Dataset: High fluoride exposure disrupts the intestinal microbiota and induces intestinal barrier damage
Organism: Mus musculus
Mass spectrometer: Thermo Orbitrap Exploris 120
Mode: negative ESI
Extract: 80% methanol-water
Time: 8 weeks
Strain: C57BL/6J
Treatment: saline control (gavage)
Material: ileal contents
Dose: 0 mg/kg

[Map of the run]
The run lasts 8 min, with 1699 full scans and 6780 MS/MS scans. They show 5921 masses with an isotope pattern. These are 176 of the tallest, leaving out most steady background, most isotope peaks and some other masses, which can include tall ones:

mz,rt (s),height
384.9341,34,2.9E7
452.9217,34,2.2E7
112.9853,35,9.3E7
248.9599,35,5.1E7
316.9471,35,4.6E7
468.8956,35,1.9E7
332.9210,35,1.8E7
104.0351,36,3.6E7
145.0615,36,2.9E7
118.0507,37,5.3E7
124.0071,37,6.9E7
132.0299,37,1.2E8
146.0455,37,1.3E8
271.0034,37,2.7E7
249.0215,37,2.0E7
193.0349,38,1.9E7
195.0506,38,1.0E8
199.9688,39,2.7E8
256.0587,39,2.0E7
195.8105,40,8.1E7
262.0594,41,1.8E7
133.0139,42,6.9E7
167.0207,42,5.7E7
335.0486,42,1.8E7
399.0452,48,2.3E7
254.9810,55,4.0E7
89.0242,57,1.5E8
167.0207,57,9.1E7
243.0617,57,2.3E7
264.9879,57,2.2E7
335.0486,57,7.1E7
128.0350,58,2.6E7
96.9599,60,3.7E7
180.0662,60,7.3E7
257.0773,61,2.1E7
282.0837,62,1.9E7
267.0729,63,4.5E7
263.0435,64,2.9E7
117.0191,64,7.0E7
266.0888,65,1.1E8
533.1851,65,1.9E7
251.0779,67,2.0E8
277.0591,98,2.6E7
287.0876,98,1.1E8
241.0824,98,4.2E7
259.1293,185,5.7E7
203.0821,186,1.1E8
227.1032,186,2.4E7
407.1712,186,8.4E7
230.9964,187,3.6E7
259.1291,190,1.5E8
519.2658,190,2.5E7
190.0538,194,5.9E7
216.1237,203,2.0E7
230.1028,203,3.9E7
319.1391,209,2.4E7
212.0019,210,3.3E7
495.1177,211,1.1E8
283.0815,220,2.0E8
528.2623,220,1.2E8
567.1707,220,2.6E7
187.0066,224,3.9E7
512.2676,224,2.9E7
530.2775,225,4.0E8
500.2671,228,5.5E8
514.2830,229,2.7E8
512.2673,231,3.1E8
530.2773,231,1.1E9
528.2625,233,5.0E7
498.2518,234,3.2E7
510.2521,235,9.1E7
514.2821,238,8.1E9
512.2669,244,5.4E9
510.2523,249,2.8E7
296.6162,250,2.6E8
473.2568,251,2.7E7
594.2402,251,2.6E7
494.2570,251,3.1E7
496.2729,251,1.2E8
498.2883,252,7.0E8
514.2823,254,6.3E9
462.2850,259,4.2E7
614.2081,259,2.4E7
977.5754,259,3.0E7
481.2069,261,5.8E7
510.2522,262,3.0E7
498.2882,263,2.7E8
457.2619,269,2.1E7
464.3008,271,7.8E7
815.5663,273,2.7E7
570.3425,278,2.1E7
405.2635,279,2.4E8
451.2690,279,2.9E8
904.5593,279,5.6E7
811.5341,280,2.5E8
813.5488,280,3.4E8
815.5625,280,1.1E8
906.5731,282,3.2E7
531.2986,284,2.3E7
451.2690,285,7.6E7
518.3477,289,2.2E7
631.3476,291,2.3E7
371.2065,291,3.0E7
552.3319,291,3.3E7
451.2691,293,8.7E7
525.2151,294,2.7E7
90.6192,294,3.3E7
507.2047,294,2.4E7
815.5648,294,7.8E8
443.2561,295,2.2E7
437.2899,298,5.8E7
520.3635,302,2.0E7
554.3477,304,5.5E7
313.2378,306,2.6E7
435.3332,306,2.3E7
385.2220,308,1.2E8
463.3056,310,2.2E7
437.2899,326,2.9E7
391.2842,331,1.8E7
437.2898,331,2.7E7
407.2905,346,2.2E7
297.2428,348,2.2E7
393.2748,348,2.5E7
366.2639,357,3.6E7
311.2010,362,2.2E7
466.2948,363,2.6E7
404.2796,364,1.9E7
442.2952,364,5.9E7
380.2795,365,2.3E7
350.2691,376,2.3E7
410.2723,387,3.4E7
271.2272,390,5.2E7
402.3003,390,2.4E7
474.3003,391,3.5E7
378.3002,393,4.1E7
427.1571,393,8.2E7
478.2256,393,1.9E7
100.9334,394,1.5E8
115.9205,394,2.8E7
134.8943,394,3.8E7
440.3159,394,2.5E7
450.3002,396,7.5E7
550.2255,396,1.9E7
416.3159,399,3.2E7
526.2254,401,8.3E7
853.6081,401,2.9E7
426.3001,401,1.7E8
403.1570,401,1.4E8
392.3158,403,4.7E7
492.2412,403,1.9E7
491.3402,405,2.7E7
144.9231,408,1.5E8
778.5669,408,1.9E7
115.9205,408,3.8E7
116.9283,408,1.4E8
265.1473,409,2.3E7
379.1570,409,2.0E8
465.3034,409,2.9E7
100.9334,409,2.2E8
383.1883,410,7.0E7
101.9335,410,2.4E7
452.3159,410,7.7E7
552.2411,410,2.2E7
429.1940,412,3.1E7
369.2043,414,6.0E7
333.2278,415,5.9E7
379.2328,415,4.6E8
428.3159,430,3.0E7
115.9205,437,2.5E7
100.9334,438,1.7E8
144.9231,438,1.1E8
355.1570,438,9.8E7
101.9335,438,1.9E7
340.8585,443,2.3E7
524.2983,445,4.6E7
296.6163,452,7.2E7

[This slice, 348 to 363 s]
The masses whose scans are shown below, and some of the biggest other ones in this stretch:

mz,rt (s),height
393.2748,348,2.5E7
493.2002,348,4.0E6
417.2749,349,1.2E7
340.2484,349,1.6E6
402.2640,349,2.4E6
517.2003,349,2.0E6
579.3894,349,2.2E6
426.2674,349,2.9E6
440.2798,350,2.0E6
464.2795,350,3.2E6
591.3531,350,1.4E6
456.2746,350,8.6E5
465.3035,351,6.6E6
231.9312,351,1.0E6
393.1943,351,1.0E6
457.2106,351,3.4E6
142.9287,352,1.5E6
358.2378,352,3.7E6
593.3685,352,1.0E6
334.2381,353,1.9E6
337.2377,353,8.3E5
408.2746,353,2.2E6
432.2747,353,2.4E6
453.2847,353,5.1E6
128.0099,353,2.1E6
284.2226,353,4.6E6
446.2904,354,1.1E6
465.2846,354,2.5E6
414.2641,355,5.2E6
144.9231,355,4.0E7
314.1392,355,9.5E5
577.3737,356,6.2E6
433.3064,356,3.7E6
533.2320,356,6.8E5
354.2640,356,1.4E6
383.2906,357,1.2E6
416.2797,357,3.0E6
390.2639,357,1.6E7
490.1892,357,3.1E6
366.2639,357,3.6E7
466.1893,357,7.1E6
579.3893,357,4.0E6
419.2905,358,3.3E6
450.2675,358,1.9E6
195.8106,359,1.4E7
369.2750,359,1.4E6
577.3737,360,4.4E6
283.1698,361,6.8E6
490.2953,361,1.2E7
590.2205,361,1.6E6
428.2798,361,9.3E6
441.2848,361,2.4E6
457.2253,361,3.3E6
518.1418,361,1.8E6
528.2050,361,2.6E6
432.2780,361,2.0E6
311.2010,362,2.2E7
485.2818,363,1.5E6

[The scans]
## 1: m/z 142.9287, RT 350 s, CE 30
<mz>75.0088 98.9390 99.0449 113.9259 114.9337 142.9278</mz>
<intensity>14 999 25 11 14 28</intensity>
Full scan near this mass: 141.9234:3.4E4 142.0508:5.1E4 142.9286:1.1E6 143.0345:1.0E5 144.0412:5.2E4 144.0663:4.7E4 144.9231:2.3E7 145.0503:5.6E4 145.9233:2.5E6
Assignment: Reads as inorganic or metal-containing ion.

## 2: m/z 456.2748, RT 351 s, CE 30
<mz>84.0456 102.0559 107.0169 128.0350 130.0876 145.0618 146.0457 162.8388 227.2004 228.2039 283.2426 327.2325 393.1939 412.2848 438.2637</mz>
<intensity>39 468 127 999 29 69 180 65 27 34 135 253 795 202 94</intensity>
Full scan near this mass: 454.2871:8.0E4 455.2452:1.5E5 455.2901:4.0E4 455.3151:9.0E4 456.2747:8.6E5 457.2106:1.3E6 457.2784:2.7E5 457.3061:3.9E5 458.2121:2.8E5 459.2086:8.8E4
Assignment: Tentative composition C27H38NO5-. Class: Carboxylic acids and derivatives.
Peaks: m/z 102.0559 C4H8NO2- | m/z 128.0350 C5H6NO3- | m/z 146.0457 C5H8NO4- | m/z 283.2426 C21H31- | m/z 327.2325 C22H31O2- | m/z 412.2848 C26H38NO3- | m/z 438.2637 C27H36NO4-

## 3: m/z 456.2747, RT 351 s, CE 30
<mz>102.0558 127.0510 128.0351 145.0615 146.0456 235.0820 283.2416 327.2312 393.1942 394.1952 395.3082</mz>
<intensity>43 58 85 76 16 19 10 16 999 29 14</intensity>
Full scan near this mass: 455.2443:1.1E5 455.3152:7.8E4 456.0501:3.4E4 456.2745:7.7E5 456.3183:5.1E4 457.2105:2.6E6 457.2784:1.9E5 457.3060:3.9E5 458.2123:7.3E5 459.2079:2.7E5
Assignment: Tentative composition C27H38NO5-. A better scan would help confirm this.

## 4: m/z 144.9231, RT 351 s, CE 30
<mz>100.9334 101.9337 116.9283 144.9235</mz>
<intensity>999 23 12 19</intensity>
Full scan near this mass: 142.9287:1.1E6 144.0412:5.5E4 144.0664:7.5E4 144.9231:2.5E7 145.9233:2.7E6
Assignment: Reads as inorganic or metal-containing ion. A better scan would help confirm this.

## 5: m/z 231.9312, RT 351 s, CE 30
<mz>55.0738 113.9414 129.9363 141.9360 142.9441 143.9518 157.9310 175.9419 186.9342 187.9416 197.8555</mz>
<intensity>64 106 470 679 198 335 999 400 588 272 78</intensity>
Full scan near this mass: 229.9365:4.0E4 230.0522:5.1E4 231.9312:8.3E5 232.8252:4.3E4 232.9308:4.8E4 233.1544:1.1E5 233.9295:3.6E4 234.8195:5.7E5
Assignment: Reads as inorganic or metal-containing ion.

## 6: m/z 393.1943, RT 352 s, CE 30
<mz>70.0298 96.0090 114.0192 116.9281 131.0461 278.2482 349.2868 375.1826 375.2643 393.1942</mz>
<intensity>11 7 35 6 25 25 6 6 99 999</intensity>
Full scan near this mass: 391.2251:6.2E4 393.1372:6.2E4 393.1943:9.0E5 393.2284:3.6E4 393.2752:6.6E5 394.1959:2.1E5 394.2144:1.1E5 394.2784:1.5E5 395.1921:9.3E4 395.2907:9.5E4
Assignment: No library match. Formula: undetermined.

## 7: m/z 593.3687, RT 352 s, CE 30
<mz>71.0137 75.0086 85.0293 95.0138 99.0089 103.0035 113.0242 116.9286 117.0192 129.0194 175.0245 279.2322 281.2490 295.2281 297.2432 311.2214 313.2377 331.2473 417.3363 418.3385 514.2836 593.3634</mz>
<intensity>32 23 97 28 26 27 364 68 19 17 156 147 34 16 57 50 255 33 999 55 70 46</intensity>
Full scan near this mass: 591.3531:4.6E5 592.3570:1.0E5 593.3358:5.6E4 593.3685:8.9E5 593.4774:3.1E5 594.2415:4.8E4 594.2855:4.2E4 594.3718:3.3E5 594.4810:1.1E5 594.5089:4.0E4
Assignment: C33H53O9-; most likely C33H54O9 as [M-H]-. No structure assigned.
Peaks: m/z 85.0293 C4H5O2- | m/z 113.0242 C5H5O3- | m/z 175.0245 C6H7O6- | m/z 279.2322 C18H31O2- | m/z 297.2432 C18H33O3- | m/z 311.2214 C18H31O4- | m/z 313.2377 C18H33O4- | m/z 417.3363 C27H45O3- | m/z 593.3634 precursor

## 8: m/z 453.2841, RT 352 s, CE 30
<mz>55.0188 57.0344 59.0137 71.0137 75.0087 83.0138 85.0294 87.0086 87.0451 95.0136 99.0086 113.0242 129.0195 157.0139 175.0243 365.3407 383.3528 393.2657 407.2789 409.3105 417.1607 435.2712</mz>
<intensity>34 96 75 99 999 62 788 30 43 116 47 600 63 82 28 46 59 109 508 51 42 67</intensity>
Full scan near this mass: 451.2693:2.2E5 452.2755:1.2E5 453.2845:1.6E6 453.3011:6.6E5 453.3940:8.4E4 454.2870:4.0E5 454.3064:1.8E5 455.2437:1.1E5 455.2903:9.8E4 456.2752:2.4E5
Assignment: The ion is C25H41O7-. Class: Organooxygen compounds.
Peaks: m/z 57.0344 C3H5O- | m/z 59.0137 C2H3O2- | m/z 71.0137 C3H3O2- | m/z 75.0087 C2H3O3- | m/z 83.0138 C4H3O2- | m/z 85.0294 C4H5O2- | m/z 87.0451 C4H7O2- | m/z 95.0136 C5H3O2- | m/z 99.0086 C4H3O3- | m/z 113.0242 C5H5O3- | m/z 129.0195 C5H5O4- | m/z 157.0139 C6H5O5- | m/z 407.2789 C24H39O5-

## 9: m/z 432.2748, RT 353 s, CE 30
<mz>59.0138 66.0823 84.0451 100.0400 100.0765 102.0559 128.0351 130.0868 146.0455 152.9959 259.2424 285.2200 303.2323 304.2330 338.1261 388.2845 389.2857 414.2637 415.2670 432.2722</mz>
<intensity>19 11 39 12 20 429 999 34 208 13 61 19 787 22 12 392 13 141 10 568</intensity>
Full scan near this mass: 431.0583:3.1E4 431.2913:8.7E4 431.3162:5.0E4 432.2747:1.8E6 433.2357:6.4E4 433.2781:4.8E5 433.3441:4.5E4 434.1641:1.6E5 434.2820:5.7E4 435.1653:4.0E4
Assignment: The ion is C25H38NO5-. Class: Carboxylic acids and derivatives.
Peaks: m/z 102.0559 C4H8NO2- | m/z 128.0351 C5H6NO3- | m/z 146.0455 C5H8NO4- | m/z 259.2424 C19H31- | m/z 303.2323 C20H31O2- | m/z 388.2845 C24H38NO3- | m/z 414.2637 C25H36NO4- | m/z 432.2722 precursor

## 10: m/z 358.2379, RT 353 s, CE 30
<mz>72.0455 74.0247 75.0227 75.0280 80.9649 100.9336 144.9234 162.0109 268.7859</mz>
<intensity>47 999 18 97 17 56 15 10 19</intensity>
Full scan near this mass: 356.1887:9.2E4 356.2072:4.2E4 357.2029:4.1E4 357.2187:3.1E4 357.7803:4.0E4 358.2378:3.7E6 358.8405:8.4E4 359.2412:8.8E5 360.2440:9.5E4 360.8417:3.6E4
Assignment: Tentative composition C22H32NO3-.
Peaks: m/z 72.0455 C3H6NO- | m/z 74.0247 C2H4NO2-

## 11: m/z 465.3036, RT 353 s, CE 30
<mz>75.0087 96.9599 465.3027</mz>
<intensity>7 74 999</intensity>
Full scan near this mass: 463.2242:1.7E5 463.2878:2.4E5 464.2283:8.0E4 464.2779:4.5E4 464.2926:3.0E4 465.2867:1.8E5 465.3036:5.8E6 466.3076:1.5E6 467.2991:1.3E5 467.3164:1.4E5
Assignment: [M-H]- of C27H46O4S; a weak lead is cholesterol sulfate, CC(C)CCCC(C)C1CCC2C3CC=C4CC(OS(=O)(=O)O)CCC4(C)C3CCC12C or something close to it. Class: Steroids and steroid derivatives. A better scan would help confirm this.
Peaks: m/z 75.0087 C2H3O3- | m/z 96.9599 HO4S- | m/z 465.3027 precursor
Ranked candidates for C27H46O4S [M-H]-: cholesterol sulfate, CC(C)CCCC(C)C1CCC2C3CC=C4CC(OS(=O)(=O)O)CCC4(C)C3CCC12C (0.37) | CC(C)CCCC(C)C1CCC2C3CC=C4C(OS(=O)(=O)O)CCCC4(C)C3CCC12C (0.08) | CC(CCC(C)(C)C)C1CCC2C3CC=C4CC(OS(=O)(=O)O)CCC4(C)C3CCC12C (0.07) | CC(C)CCCC(C)C1CC2C3CC=C4CC(OS(=O)(=O)O)CCC4(C)C3CCC2(C)C1 (0.06) | CC(C)CCCC(C)C1CCC2C3CC=C4CCCC(OS(=O)(=O)O)C4(C)C3CCC12C (0.04) | other (0.38)

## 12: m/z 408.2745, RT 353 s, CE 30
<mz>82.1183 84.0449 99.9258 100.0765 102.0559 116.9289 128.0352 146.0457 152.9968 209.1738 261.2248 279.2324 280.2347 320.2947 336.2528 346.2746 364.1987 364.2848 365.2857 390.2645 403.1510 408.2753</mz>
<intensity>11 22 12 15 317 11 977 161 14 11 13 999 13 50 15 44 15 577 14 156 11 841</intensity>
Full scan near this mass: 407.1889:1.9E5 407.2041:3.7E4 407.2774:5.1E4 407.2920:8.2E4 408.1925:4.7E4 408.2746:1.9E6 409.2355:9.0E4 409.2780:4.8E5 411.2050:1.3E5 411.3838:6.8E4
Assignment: The ion is C23H38NO5-. Class: Carboxylic acids and derivatives.
Peaks: m/z 102.0559 C4H8NO2- | m/z 128.0352 C5H6NO3- | m/z 146.0457 C5H8NO4- | m/z 279.2324 C18H31O2- | m/z 320.2947 C21H38NO- | m/z 346.2746 C22H36NO2- | m/z 364.2848 C22H38NO3- | m/z 390.2645 C23H36NO4- | m/z 408.2753 precursor

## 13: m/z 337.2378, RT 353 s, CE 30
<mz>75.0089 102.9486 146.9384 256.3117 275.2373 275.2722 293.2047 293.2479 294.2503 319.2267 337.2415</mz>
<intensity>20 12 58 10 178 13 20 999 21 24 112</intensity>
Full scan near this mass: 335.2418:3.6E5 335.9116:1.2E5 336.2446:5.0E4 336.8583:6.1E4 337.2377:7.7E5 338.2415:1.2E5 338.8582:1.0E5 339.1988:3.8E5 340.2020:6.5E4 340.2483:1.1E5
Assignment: C20H33O4-; most likely C20H34O4 as [M-H]-. No structure assigned.
Peaks: m/z 275.2373 C19H31O- | m/z 293.2479 C19H33O2- | m/z 337.2415 precursor

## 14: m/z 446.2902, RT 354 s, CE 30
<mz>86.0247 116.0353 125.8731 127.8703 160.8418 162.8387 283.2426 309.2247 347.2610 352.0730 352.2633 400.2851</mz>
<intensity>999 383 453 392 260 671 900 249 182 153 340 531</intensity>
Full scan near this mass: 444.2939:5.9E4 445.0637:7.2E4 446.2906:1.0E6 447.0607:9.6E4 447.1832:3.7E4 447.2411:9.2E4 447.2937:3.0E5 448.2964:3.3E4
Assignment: The ion is C26H40NO5-.
Peaks: m/z 86.0247 C3H4NO2- | m/z 116.0353 C4H6NO3- | m/z 283.2426 C21H31- | m/z 347.2610 C25H33N-• | m/z 352.2633 C24H34NO- | m/z 400.2851 C25H38NO3-

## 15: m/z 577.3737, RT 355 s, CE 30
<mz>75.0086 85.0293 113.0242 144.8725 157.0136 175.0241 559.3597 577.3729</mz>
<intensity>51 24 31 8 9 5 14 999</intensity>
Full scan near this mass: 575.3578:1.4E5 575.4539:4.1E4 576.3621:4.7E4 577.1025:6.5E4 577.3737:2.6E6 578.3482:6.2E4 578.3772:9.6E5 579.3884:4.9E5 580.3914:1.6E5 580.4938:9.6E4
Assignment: C33H53O8-; most likely C33H54O8 as [M-H]-. No structure assigned. Class: Steroids and steroid derivatives.
Peaks: m/z 75.0086 C2H3O3- | m/z 85.0293 C4H5O2- | m/z 113.0242 C5H5O3- | m/z 157.0136 C6H5O5- | m/z 175.0241 C6H7O6- | m/z 577.3729 precursor
Ranked candidates for C33H54O8 [M-H]-: CC(C)CC(=O)CC(C)C1CCC2C3CCC4CC(OC5OC(C(=O)O)C(O)C(O)C5O)CCC4(C)C3CCC12C (0.05) | CC(CCCC(C)(C)O)C1CCC2C3CC=C4CC(OC5OC(C(=O)O)C(O)C(O)C5O)CCC4(C)C3CCC12C (in silico) (0.05) | other (0.90)

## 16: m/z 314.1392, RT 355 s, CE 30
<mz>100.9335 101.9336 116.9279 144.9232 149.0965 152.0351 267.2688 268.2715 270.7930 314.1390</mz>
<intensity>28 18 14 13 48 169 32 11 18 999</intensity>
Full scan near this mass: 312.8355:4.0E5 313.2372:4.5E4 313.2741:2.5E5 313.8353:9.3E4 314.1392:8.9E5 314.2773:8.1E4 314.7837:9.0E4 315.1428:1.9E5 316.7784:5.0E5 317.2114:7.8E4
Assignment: C18H20NO4-; most likely C18H21NO4 as [M-H]-. No structure assigned.
Peaks: m/z 149.0965 C10H13O- | m/z 152.0351 C7H6NO3- | m/z 314.1390 precursor
Ranked candidates for C18H21NO4 [M-H]-: Cc1cc([N+](=O)[O-])cc(Cc2cc(C(C)(C)C)ccc2O)c1O (in silico) (0.12) | other (0.88)

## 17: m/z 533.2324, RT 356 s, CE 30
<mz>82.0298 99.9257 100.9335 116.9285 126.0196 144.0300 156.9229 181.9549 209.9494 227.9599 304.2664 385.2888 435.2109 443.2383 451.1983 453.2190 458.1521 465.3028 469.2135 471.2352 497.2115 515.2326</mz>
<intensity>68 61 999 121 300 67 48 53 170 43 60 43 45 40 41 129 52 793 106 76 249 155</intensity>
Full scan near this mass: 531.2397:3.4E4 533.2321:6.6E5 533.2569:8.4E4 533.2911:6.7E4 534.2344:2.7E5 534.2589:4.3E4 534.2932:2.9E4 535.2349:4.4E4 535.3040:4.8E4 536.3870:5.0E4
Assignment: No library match. Formula: undetermined. Neutral losses: 2 H2O to 497.2115.

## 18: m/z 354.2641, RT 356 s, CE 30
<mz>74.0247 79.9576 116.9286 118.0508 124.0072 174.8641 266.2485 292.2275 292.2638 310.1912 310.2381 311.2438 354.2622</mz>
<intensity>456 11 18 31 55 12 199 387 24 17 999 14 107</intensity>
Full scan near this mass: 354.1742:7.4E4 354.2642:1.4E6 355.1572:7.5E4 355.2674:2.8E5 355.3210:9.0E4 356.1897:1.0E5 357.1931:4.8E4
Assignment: C20H36NO4-; most likely C20H37NO4 as [M-H]-. No structure assigned.
Peaks: m/z 74.0247 C2H4NO2- | m/z 266.2485 C17H32NO- | m/z 292.2275 C18H30NO2- | m/z 310.2381 C18H32NO3- | m/z 354.2622 precursor

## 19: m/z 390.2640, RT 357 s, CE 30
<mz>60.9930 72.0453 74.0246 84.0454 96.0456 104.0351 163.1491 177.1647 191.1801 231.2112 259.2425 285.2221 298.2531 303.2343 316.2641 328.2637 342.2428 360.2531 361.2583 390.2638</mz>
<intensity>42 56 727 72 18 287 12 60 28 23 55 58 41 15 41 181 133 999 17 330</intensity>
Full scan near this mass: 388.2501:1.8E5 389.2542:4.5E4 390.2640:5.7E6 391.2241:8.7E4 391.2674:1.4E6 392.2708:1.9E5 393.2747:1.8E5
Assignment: The ion is C23H36NO4-. Class: Carboxylic acids and derivatives.
Peaks: m/z 60.9930 CHO3- | m/z 72.0453 C3H6NO- | m/z 74.0246 C2H4NO2- | m/z 84.0454 C4H6NO- | m/z 104.0351 C3H6NO3- | m/z 177.1647 C13H21- | m/z 259.2425 C19H31- | m/z 285.2221 C20H29O- | m/z 298.2531 C21H32N- | m/z 316.2641 C21H34NO- | m/z 328.2637 C22H34NO- | m/z 342.2428 C22H32NO2- | m/z 360.2531 C22H34NO3- | m/z 390.2638 precursor

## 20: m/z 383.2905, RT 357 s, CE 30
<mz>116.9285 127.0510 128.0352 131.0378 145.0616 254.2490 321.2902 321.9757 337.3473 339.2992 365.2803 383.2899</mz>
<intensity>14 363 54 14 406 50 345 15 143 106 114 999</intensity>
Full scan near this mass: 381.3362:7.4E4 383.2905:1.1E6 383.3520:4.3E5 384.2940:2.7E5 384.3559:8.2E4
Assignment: Likely Gln-C16:0, CCCCCCCCCCCCCCCC(=O)NC(CCC(N)=O)C(=O)O or a close isomer (C21H40N2O4, [M-H]-).
Peaks: m/z 127.0510 C5H7N2O2- | m/z 128.0352 C5H6NO3- | m/z 145.0616 C5H9N2O3- | m/z 254.2490 C16H32NO- | m/z 321.2902 C20H37N2O- | m/z 365.2803 C21H37N2O3- | m/z 383.2899 precursor

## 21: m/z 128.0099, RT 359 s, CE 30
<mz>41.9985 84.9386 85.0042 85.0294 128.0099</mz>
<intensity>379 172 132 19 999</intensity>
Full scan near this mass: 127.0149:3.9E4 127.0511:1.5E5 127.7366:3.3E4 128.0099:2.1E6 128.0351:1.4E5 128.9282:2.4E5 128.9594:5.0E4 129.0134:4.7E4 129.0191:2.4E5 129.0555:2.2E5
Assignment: The ion is C3H2N3O3-.
Peaks: m/z 41.9985 CNO- | m/z 85.0042 C2HN2O2- | m/z 128.0099 precursor

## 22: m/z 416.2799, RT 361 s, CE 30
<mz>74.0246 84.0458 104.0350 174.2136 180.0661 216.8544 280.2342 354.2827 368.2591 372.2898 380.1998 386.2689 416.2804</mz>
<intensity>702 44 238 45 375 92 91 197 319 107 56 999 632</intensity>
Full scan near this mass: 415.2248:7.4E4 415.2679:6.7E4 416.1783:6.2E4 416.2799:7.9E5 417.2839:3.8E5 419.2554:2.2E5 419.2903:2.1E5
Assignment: Tentative composition C25H38NO4-.
Peaks: m/z 74.0246 C2H4NO2- | m/z 84.0458 C4H6NO- | m/z 104.0350 C3H6NO3- | m/z 180.0661 C9H10NO3- | m/z 368.2591 C24H34NO2- | m/z 372.2898 C24H38NO2- | m/z 386.2689 C24H36NO3- | m/z 416.2804 precursor

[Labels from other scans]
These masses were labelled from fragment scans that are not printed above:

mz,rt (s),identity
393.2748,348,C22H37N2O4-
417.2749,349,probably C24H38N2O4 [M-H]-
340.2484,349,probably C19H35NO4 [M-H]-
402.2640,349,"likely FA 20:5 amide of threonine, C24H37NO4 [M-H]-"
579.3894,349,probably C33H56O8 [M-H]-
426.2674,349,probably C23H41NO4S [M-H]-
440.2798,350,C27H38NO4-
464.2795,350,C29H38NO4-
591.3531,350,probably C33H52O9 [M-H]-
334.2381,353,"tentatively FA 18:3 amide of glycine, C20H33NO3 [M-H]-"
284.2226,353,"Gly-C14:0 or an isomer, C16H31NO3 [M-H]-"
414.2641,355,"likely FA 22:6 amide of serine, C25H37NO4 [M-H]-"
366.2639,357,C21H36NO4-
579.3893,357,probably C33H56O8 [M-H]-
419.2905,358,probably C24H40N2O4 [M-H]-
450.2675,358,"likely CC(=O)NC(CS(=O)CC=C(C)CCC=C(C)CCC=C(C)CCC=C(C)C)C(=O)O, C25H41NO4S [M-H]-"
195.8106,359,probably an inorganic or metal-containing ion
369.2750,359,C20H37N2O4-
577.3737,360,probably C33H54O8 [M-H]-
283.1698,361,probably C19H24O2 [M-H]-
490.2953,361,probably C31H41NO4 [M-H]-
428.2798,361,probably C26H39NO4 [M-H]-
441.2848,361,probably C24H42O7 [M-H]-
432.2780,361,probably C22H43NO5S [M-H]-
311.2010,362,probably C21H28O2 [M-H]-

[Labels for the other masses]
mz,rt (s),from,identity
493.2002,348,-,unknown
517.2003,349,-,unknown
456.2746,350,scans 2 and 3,tentatively C27H38NO5-
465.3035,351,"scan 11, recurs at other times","tentatively cholesterol sulfate or an isomer, C27H46O4S [M-H]- (perhaps background, or a peak's tail)"
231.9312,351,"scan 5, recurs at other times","probably an inorganic or metal-containing ion (perhaps background, or a peak's tail)"
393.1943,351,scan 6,unknown
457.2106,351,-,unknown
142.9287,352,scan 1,probably an inorganic or metal-containing ion
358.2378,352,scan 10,tentatively C22H32NO3-
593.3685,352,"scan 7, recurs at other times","probably C33H54O9 [M-H]- (perhaps background, or a peak's tail)"
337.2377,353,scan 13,probably C20H34O4 [M-H]-
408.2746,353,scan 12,C23H38NO5-
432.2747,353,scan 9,C25H38NO5-
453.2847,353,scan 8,C25H41O7-
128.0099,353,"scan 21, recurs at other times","C3H2N3O3- (perhaps background, or a peak's tail)"
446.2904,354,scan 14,C26H40NO5-
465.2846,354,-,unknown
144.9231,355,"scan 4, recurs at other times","probably an inorganic or metal-containing ion (perhaps background, or a peak's tail)"
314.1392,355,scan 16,probably C18H21NO4 [M-H]-
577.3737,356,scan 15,probably C33H54O8 [M-H]-
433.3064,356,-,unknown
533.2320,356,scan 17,unknown
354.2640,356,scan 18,probably C20H37NO4 [M-H]-
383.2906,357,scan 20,"likely Gln-C16:0 or an isomer, C21H40N2O4 [M-H]-"
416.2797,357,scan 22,tentatively C25H38NO4-
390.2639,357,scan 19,C23H36NO4-
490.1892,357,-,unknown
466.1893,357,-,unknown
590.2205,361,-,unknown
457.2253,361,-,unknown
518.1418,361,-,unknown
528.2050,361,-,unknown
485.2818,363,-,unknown